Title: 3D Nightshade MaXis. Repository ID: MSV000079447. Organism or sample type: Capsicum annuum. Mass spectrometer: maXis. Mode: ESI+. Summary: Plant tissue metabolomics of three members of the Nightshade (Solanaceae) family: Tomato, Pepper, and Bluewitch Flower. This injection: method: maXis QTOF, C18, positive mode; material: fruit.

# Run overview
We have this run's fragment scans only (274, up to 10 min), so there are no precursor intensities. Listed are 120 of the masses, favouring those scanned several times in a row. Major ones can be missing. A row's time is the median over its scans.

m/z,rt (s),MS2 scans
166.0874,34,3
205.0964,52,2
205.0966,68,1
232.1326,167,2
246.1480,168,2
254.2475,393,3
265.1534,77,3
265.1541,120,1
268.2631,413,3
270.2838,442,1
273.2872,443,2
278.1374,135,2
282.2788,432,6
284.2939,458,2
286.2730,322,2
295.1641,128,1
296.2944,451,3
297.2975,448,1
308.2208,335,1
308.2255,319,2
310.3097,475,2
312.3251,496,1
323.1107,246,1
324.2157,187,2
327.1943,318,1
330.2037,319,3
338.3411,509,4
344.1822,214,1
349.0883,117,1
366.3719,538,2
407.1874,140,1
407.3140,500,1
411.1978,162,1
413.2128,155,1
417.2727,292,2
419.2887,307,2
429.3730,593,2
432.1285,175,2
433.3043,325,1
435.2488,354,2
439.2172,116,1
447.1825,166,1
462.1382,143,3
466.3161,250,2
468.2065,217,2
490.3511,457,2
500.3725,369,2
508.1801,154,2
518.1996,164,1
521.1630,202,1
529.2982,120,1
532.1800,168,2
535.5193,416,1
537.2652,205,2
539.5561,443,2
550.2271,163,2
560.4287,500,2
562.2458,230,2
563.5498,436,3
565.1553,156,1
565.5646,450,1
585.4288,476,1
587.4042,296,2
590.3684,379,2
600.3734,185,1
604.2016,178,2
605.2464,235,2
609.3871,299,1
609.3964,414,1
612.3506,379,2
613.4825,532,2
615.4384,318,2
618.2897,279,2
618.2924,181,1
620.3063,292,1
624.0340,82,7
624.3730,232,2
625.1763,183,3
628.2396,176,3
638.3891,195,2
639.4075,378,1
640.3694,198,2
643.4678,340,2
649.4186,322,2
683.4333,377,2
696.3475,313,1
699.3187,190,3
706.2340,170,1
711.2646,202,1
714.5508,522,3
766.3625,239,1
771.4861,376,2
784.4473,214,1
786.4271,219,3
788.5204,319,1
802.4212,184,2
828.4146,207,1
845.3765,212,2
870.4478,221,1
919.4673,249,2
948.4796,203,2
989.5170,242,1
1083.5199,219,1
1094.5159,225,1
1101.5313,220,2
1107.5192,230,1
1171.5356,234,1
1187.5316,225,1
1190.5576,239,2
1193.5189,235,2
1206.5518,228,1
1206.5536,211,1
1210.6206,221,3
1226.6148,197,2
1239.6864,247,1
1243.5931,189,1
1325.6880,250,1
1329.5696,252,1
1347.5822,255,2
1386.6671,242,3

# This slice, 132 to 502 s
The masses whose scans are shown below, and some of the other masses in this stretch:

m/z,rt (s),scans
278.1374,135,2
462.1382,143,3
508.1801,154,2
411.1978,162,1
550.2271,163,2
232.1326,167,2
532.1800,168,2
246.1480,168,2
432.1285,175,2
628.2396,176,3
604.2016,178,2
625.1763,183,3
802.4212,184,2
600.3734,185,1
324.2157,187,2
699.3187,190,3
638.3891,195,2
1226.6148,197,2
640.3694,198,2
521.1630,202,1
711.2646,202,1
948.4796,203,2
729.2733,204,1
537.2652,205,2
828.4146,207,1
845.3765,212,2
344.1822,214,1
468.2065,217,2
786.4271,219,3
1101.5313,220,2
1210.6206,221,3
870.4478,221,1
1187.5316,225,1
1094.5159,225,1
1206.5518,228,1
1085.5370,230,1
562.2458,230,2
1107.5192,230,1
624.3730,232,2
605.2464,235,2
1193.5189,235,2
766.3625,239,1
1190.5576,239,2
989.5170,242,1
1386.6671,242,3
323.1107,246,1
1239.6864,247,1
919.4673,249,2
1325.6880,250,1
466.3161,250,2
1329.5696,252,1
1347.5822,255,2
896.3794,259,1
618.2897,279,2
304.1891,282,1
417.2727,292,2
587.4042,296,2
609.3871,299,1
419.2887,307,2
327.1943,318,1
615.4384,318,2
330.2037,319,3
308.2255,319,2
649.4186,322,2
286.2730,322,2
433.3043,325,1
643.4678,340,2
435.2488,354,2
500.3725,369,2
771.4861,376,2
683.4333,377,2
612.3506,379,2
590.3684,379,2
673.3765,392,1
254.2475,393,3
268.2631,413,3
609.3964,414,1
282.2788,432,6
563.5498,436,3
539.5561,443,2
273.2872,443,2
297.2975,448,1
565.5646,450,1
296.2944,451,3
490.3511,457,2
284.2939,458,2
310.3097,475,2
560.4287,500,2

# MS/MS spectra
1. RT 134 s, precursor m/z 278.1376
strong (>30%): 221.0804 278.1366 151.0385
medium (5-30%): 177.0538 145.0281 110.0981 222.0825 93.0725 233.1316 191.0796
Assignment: Ion formula probably C15H20NO4+.
Annotated peaks:
  145.0281 = C9H5O2+
  151.0385 = C8H7O3+
  177.0538 = C10H9O3+
  221.0804 = C12H13O4+ (C3H7N lost)
  278.1366 = C15H20NO4+ (precursor)

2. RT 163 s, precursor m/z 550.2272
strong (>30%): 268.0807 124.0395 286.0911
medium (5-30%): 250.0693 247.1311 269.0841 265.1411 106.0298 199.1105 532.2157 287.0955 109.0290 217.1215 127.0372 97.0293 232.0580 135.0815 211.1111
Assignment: Likely formula C27H35NO11 ([M+H]+, ion C27H36NO11+).
Annotated peaks:
  97.0293 = C5H5O2+
  106.0298 = C6H4NO+
  109.0290 = C6H5O2+
  124.0395 = C6H6NO2+
  135.0815 = C9H11O+
  199.1105 = C14H15O+
  211.1111 = C15H15O+
  217.1215 = C14H17O2+
  247.1311 = C15H19O3+
  250.0693 = C12H12NO5+
  265.1411 = C15H21O4+
  268.0807 = C12H14NO6+
  286.0911 = C12H16NO7+
  532.2157 = C27H34NO10+ (H2O lost)

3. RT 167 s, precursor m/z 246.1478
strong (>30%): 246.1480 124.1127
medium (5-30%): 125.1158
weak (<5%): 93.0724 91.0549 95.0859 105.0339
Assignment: [M+H]+ of C15H19NO2; best candidate, uncertain: 3beta-Benzoyloxytropane, CN1C2CCC1CC(OC(=O)c1ccccc1)C2. Likely class: Benzene and substituted derivatives.
Annotated peaks:
  124.1127 = C8H14N+
  246.1480 = C15H20NO2+ (precursor)
Possible structures for C15H19NO2 [M+H]+ (probability):
  3beta-Benzoyloxytropane, CN1C2CCC1CC(OC(=O)c1ccccc1)C2 (0.65)
  not listed (0.35)

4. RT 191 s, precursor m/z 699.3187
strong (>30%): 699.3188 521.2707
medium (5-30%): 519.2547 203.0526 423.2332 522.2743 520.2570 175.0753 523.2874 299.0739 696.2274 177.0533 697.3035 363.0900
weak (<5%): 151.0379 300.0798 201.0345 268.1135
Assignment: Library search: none. No confident formula. Precursor loses C6H8O6 to 523.2874, C6H12O6 to 519.2547.

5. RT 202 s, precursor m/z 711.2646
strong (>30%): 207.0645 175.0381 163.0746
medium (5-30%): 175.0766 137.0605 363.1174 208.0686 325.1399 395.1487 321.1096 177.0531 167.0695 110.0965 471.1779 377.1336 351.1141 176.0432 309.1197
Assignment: Ion formula probably C37H43O14+. This ion alone may not settle the call.
Annotated peaks:
  137.0605 = C8H9O2+
  163.0746 = C10H11O2+
  167.0695 = C9H11O3+
  175.0381 = C10H7O3+
  175.0766 = C11H11O2+
  177.0531 = C10H9O3+
  207.0645 = C11H11O4+
  309.1197 = C12H21O9+
  321.1096 = C20H17O4+
  363.1174 = C29H15+
  377.1336 = C30H17+
  395.1487 = C23H23O6+
  471.1779 = C29H27O6+

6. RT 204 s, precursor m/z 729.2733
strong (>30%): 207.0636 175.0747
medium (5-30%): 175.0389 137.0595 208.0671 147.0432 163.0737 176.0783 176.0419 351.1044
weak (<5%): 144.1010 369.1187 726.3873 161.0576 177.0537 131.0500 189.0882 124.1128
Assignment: Likely formula C37H44O15 ([M+H]+, ion C37H45O15+).
Annotated peaks:
  137.0595 = C8H9O2+
  147.0432 = C9H7O2+
  175.0389 = C10H7O3+
  175.0747 = C11H11O2+
  207.0636 = C11H11O4+
  351.1044 = C17H19O8+
  369.1187 = C17H21O9+

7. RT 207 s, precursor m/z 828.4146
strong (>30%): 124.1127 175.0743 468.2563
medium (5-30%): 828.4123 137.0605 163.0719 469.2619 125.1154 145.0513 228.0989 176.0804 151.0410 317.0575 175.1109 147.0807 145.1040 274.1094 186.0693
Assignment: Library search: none. No confident formula. By mass alone: 124.1127 C8H14N+.

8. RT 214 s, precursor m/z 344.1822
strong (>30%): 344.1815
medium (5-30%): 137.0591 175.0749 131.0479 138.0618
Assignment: Ion formula probably C18H27NNaO4+.
Annotated peaks:
  137.0591 = C8H9O2+
  175.0749 = C11H11O2+
  344.1815 = C18H27NNaO4+ (precursor)

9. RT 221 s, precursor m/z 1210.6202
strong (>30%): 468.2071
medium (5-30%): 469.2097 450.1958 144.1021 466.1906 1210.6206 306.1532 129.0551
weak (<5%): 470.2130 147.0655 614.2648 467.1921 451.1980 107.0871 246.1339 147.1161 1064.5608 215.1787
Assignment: Ion formula probably C57H96NO26+.
Annotated peaks:
  129.0551 = C6H9O3+
  144.1021 = C7H14NO2+
  306.1532 = C13H24NO7+
  450.1958 = C19H32NO11+
  466.1906 = C19H32NO12+
  468.2071 = C19H34NO12+
  1210.6206 = C57H96NO26+ (precursor)

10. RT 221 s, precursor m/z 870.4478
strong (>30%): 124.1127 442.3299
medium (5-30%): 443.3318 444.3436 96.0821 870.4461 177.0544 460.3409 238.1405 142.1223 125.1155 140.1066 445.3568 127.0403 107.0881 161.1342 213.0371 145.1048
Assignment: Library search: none. No confident formula. By mass alone: 124.1127 C8H14N+, 96.0821 C6H10N+.

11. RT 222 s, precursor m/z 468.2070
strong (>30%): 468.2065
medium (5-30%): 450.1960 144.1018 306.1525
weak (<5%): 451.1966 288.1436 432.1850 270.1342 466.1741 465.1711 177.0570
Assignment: Ion formula probably C19H34NO12+.
Annotated peaks:
  144.1018 = C7H14NO2+
  270.1342 = C13H20NO5+
  288.1436 = C13H22NO6+
  306.1525 = C13H24NO7+
  432.1850 = C19H30NO10+ (2 H2O lost)
  450.1960 = C19H32NO11+ (H2O lost)
  468.2065 = C19H34NO12+ (precursor)

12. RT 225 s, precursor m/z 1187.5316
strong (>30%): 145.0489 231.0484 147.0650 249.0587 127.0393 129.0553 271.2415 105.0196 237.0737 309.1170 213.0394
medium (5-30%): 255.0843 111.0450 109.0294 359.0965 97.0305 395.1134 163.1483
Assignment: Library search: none. No confident formula. By mass alone: 163.1483 C12H19+, 111.0450 C6H7O2+, 109.0294 C6H5O2+.

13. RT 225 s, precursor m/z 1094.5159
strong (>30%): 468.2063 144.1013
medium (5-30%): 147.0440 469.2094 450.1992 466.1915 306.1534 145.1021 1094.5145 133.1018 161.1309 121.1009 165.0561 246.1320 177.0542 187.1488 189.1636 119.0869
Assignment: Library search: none. No confident formula. By mass alone: 133.1018 C10H13+, 121.1009 C9H13+.

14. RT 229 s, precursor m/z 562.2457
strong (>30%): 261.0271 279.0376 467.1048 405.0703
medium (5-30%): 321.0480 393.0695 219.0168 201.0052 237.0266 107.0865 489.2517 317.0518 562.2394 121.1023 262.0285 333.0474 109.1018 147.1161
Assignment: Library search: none. No confident formula. By mass alone: 121.1023 C9H13+, 109.1018 C8H13+, 107.0865 C8H11+.

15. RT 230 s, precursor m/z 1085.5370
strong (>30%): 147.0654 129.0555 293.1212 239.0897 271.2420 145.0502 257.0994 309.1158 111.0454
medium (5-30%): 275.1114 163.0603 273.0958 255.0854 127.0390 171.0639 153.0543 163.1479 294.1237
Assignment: Tentative: Capsianoside ii (C50H84O25, [M+H]+), C=CC(C)(CCC=C(C)CCC=C(C)CCC=C(C)COC1OC(C)C(O)C(OC2OC(COC3OC(C)C(O)C(O)C3O)C(O)C(O)C2O)C1O)OC1OC(CO)C(O)C(O)C1OC1OC(CO)C(O)C(O)C1O, or a close isomer. (Prenol lipids).
Annotated peaks:
  127.0390 = C6H7O3+
  129.0555 = C6H9O3+
  145.0502 = C6H9O4+
  147.0654 = C6H11O4+
  153.0543 = C8H9O3+
  163.0603 = C6H11O5+
  163.1479 = C12H19+
  171.0639 = C8H11O4+
  239.0897 = C12H15O5+
  255.0854 = C12H15O6+
  271.2420 = C20H31+
  273.0958 = C12H17O7+
  275.1114 = C12H19O7+
  293.1212 = C12H21O8+
  309.1158 = C12H21O9+

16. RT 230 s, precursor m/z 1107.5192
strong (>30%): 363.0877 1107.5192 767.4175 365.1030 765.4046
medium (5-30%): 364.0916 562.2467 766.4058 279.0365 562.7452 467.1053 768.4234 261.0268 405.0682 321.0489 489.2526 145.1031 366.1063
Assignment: Comes out with scan 15, and together they fit one molecule, C50H84O25, as [M+H]+ there and [M+Na]+ here. [M+Na]+ of C50H84O25; a weak lead is Capsianoside ii, C=CC(C)(CCC=C(C)CCC=C(C)CCC=C(C)COC1OC(C)C(O)C(OC2OC(COC3OC(C)C(O)C(O)C3O)C(O)C(O)C2O)C1O)OC1OC(CO)C(O)C(O)C1OC1OC(CO)C(O)C(O)C1O or something close to it. Likely class: Prenol lipids.
Annotated peaks:
  279.0365 = C9H11O10+
  1107.5192 = C50H84NaO25+ (precursor)

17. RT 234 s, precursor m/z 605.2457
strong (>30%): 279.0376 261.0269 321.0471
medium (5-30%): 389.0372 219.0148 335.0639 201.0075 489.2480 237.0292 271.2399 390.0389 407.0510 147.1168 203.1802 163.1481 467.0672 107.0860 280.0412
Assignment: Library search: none. No confident formula. By mass alone: 163.1481 C12H19+, 147.1168 C11H15+, 107.0860 C8H11+.

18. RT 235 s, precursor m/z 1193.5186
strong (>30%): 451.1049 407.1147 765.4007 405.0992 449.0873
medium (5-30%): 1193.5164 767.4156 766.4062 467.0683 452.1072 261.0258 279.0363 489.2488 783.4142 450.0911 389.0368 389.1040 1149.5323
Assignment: Likely formula C53H86O28 ([M+Na]+, ion C53H86NaO28+). Likely class: Prenol lipids. This ion alone may not settle the call.
Annotated peaks:
  261.0258 = C9H9O9+
  279.0363 = C9H11O10+
  1149.5323 = C52H86NaO26+ (CO2 lost)
  1193.5164 = C53H86NaO28+ (precursor)

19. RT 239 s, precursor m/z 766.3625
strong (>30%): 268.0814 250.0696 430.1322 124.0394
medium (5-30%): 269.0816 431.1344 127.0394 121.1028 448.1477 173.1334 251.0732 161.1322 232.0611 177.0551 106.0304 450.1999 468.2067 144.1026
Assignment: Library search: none. No confident formula. By mass alone: 173.1334 C13H17+, 161.1322 C12H17+, 144.1026 C7H14NO2+.

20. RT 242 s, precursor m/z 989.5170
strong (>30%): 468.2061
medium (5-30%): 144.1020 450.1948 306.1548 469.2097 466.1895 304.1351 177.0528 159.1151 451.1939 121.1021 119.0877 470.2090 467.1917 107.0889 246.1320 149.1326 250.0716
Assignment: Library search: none. No confident formula. By mass alone: 149.1326 C11H17+, 121.1021 C9H13+.

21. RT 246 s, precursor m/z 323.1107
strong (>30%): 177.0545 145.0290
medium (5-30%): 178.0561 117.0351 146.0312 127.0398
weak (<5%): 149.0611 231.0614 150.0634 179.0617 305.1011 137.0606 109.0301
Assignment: [M+H-H2O]+ of C16H20O8; a weak lead is COc1cc(C=CC(=O)OC2C(C)OC(O)C(O)C2O)ccc1O or something close to it. Likely class: Cinnamic acids and derivatives. This scan alone may not settle the call.
Annotated peaks:
  127.0398 = C6H7O3+
  145.0290 = C9H5O2+
  177.0545 = C10H9O3+
Possible structures for C16H20O8 [M+H-H2O]+ (probability):
  COc1cc(C=CC(=O)OC2C(C)OC(O)C(O)C2O)ccc1O (0.33)
  COc1cc(C=CC(=O)OC2C(O)C(C)OC(O)C2O)ccc1O (0.05)
  COc1cc(C=CC(=O)OC2C(O)OC(C)C(O)C2O)ccc1O (0.05)
  not listed (0.57)

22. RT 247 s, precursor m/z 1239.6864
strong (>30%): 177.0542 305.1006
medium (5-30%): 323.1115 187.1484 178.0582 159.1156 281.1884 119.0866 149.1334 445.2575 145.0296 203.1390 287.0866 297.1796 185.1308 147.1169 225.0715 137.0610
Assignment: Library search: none. No confident formula. By mass alone: 149.1334 C11H17+, 147.1169 C11H15+, 119.0866 C9H11+.

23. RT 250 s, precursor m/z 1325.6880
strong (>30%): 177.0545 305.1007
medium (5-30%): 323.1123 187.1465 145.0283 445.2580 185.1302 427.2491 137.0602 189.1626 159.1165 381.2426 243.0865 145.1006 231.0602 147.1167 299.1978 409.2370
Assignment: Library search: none. No confident formula. By mass alone: 159.1165 C12H15+, 147.1167 C11H15+.

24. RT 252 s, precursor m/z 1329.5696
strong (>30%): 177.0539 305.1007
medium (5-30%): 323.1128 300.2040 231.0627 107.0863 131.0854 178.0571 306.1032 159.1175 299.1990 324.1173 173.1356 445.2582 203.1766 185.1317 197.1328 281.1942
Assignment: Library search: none. No confident formula. By mass alone: 159.1175 C12H15+, 131.0854 C10H11+, 107.0863 C8H11+.

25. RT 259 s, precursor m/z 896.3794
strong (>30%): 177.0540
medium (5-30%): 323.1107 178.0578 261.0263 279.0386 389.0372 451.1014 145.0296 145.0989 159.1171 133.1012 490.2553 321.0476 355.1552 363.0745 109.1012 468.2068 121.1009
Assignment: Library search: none. No confident formula. By mass alone: 159.1171 C12H15+, 133.1012 C10H13+, 121.1009 C9H13+, 109.1012 C8H13+.

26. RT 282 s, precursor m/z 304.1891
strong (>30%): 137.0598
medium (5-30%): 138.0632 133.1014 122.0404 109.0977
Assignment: Ion formula probably C18H26NO3+.
Annotated peaks:
  133.1014 = C10H13+
  137.0598 = C8H9O2+

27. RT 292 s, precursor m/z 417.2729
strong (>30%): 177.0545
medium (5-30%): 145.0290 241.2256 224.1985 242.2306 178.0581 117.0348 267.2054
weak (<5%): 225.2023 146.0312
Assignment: Likely formula C24H36N2O4 ([M+H]+, ion C24H37N2O4+).
Annotated peaks:
  145.0290 = C9H5O2+
  177.0545 = C10H9O3+
  241.2256 = C14H29N2O+
  267.2054 = C15H27N2O2+
Possible structures for C24H36N2O4 [M+H]+ (probability):
  C=CCCCCCCCC(=O)NCCCCNC(=O)C=Cc1ccc(O)c(OC)c1 (in silico) (0.20)
  not listed (0.80)

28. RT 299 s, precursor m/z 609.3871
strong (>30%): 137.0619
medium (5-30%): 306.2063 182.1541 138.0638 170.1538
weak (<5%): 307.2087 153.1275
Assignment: Composition C34H54N2NaO6+; not identified further. This ion alone may not settle the call. Some main peaks are unassigned, so the spectrum may be mixed.

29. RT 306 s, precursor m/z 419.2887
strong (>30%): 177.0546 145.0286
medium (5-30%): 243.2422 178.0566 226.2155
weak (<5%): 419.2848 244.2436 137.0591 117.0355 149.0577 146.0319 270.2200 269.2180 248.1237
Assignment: Likely formula C24H38N2O4 ([M+H]+, ion C24H39N2O4+).
Annotated peaks:
  145.0286 = C9H5O2+
  177.0546 = C10H9O3+
  226.2155 = C14H28NO+
  243.2422 = C14H31N2O+

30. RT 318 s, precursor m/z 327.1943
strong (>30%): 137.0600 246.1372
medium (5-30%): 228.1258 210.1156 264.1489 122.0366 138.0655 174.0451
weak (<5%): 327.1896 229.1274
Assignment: Likely formula C21H26O3 ([M+H]+, ion C21H27O3+).
Annotated peaks:
  137.0600 = C8H9O2+
Possible structures for C21H26O3 [M+H]+ (probability):
  COc1cc(CCC(=O)CCCCCc2ccccc2)ccc1O (in silico) (0.18)
  not listed (0.82)

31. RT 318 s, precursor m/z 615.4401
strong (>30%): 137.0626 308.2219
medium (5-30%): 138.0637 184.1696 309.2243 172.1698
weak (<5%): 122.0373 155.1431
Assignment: Composition C36H59N2O6+; not identified further. Some main peaks are unassigned, so the spectrum may be mixed.

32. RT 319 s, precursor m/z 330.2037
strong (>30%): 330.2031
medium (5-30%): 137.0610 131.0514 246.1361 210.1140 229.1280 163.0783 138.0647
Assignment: Ion formula probably C18H29NNaO3+.

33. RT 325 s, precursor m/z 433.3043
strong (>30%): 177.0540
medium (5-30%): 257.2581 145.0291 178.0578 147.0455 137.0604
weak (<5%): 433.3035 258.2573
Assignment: Likely formula C25H40N2O4 ([M+H]+, ion C25H41N2O4+).
Annotated peaks:
  137.0604 = C8H9O2+
  145.0291 = C9H5O2+
  177.0540 = C10H9O3+
  257.2581 = C15H33N2O+
  433.3035 = C25H41N2O4+ (precursor)

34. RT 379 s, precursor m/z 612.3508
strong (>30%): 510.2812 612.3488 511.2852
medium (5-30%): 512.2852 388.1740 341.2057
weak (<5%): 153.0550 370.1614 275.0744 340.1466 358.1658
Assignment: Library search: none. Tentative formulas, best first: C33H51NNaO8+, score 0.19.

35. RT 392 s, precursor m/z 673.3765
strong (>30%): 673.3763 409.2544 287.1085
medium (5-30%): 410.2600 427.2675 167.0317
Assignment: Likely formula C32H58O13 ([M+Na]+, ion C32H58NaO13+).
Annotated peaks:
  167.0317 = C6H8NaO4+
  409.2544 = C21H38NaO6+
  673.3763 = C32H58NaO13+ (precursor)

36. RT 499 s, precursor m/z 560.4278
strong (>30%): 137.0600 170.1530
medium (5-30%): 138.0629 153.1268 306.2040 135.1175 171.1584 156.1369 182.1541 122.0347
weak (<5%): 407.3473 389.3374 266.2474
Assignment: Likely formula C34H57NO5 ([M+H]+, ion C34H58NO5+). Likely class: Fatty Acyls.
Annotated peaks:
  135.1175 = C10H15+
  137.0600 = C8H9O2+
  153.1268 = C10H17O+
  156.1369 = C9H18NO+
  170.1530 = C10H20NO+
  182.1541 = C11H20NO+
  266.2474 = C17H32NO+
  306.2040 = C18H28NO3+

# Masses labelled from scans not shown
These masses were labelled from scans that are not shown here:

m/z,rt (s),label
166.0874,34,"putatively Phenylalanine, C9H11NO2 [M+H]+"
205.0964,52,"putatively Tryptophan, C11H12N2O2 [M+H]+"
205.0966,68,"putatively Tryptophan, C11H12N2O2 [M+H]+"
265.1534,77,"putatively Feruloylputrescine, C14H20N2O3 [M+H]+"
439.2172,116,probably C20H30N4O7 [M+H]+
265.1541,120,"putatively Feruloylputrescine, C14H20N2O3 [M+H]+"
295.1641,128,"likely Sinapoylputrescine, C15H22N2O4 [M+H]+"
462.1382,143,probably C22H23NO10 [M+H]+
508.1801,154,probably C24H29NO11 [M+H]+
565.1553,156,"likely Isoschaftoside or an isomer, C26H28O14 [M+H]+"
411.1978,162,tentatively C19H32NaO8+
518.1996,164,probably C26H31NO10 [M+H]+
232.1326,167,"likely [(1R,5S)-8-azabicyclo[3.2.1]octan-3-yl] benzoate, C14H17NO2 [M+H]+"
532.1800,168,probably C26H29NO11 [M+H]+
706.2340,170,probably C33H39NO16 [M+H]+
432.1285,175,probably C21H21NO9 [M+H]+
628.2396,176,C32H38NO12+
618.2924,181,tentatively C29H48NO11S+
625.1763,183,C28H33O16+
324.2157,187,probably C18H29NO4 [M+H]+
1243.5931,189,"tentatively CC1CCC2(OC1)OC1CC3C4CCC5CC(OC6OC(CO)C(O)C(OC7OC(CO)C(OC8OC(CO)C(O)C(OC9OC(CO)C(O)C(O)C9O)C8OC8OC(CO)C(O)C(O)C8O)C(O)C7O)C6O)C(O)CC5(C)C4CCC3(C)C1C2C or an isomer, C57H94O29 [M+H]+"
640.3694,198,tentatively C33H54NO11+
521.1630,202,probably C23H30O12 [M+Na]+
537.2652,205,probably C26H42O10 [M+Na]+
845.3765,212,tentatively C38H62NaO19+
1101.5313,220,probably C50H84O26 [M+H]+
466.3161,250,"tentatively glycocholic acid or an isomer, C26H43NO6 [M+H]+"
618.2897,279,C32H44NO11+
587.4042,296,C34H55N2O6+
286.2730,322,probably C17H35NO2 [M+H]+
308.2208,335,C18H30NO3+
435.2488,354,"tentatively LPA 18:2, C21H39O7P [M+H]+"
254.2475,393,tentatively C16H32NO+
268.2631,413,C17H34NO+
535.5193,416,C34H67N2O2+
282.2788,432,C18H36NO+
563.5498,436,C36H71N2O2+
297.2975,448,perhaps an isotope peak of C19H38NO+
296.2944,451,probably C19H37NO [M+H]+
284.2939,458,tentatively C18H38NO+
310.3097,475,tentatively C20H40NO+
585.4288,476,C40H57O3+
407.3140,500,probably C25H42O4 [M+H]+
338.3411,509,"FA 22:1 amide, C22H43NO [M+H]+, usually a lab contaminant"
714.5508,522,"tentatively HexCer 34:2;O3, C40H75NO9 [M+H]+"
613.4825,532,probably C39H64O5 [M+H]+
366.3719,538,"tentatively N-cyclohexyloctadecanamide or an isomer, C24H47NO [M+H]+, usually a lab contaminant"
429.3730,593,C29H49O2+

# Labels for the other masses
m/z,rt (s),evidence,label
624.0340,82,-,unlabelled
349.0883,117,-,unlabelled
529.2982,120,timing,probably [2M+H]+ of the molecule that gives 265.1541 (putatively Feruloylputrescine)
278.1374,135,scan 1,tentatively C15H20NO4+
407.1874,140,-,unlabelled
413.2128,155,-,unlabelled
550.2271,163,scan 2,probably C27H35NO11 [M+H]+
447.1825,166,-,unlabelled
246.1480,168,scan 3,"tentatively 3beta-Benzoyloxytropane, C15H19NO2 [M+H]+"
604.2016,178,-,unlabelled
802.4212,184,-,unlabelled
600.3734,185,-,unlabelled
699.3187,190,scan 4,unlabelled
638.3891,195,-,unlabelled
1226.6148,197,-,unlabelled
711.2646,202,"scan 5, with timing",probably [M+H-H2O]+ of the molecule that gives 729.2733 (C37H44O15)
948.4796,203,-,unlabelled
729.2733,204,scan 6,probably C37H44O15 [M+H]+
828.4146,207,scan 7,unlabelled
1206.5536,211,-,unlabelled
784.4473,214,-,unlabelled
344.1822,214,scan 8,tentatively C18H27NNaO4+
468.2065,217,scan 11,tentatively C19H34NO12+
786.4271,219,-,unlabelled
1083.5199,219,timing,probably [M+H-H2O]+ of the molecule that gives 1101.5313 (C50H84O26)
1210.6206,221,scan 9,tentatively C57H96NO26+
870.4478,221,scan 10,unlabelled
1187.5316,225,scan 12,unlabelled
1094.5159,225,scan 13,unlabelled
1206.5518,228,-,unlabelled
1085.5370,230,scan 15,"tentatively Capsianoside ii or an isomer, C50H84O25 [M+H]+"
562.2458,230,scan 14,unlabelled
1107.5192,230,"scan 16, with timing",probably [M+Na]+ of the molecule that gives 1085.5370 (tentatively Capsianoside ii or an isomer)
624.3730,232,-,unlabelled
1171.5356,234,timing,probably [M+H]+ of the molecule that gives 1193.5189 (C53H86O28)
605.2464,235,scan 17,unlabelled
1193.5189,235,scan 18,probably C53H86O28 [M+Na]+
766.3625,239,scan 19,unlabelled
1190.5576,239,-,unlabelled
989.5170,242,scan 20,unlabelled
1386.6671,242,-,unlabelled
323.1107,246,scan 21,"tentatively COc1cc(C=CC(=O)OC2C(C)OC(O)C(O)C2O)ccc1O or an isomer, C16H20O8 [M+H-H2O]+"
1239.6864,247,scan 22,unlabelled
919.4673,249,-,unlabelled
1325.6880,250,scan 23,unlabelled
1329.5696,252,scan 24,unlabelled
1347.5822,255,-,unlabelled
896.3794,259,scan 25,unlabelled
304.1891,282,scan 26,tentatively C18H26NO3+
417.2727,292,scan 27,probably C24H36N2O4 [M+H]+
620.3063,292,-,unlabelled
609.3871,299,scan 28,probably C34H54N2NaO6+ (the spectrum may be mixed)
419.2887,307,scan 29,probably C24H38N2O4 [M+H]+
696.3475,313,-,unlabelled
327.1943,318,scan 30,probably C21H26O3 [M+H]+
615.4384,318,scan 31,probably C36H59N2O6+ (the spectrum may be mixed)
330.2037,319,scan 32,tentatively C18H29NNaO3+
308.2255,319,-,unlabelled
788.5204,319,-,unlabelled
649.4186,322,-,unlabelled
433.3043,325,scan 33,probably C25H40N2O4 [M+H]+
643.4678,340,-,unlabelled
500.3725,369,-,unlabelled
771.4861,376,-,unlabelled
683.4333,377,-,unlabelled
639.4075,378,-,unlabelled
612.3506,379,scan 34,unlabelled
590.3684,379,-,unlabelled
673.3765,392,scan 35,probably C32H58O13 [M+Na]+
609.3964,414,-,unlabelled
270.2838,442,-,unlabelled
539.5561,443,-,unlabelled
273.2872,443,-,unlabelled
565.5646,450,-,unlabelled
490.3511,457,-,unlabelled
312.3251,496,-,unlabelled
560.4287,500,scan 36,probably C34H57NO5 [M+H]+

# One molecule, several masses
- At 120 s, 2 masses probably come from one molecule, putatively Feruloylputrescine (C14H20N2O3): 265.1541 [M+H]+ and 529.2982 [2M+H]+.
- At 204 s, 2 masses probably come from one molecule, C37H44O15: 729.2733 [M+H]+ and 711.2646 [M+H-H2O]+.
- At 220 s, 2 masses probably come from one molecule, C50H84O26: 1101.5313 [M+H]+ and 1083.5199 [M+H-H2O]+.
- At 230 s, 2 masses probably come from one molecule, tentatively Capsianoside ii or an isomer (C50H84O25): 1085.5370 [M+H]+ and 1107.5192 [M+Na]+.
- At 235 s, 2 masses probably come from one molecule, C53H86O28: 1193.5189 [M+Na]+ and 1171.5356 [M+H]+.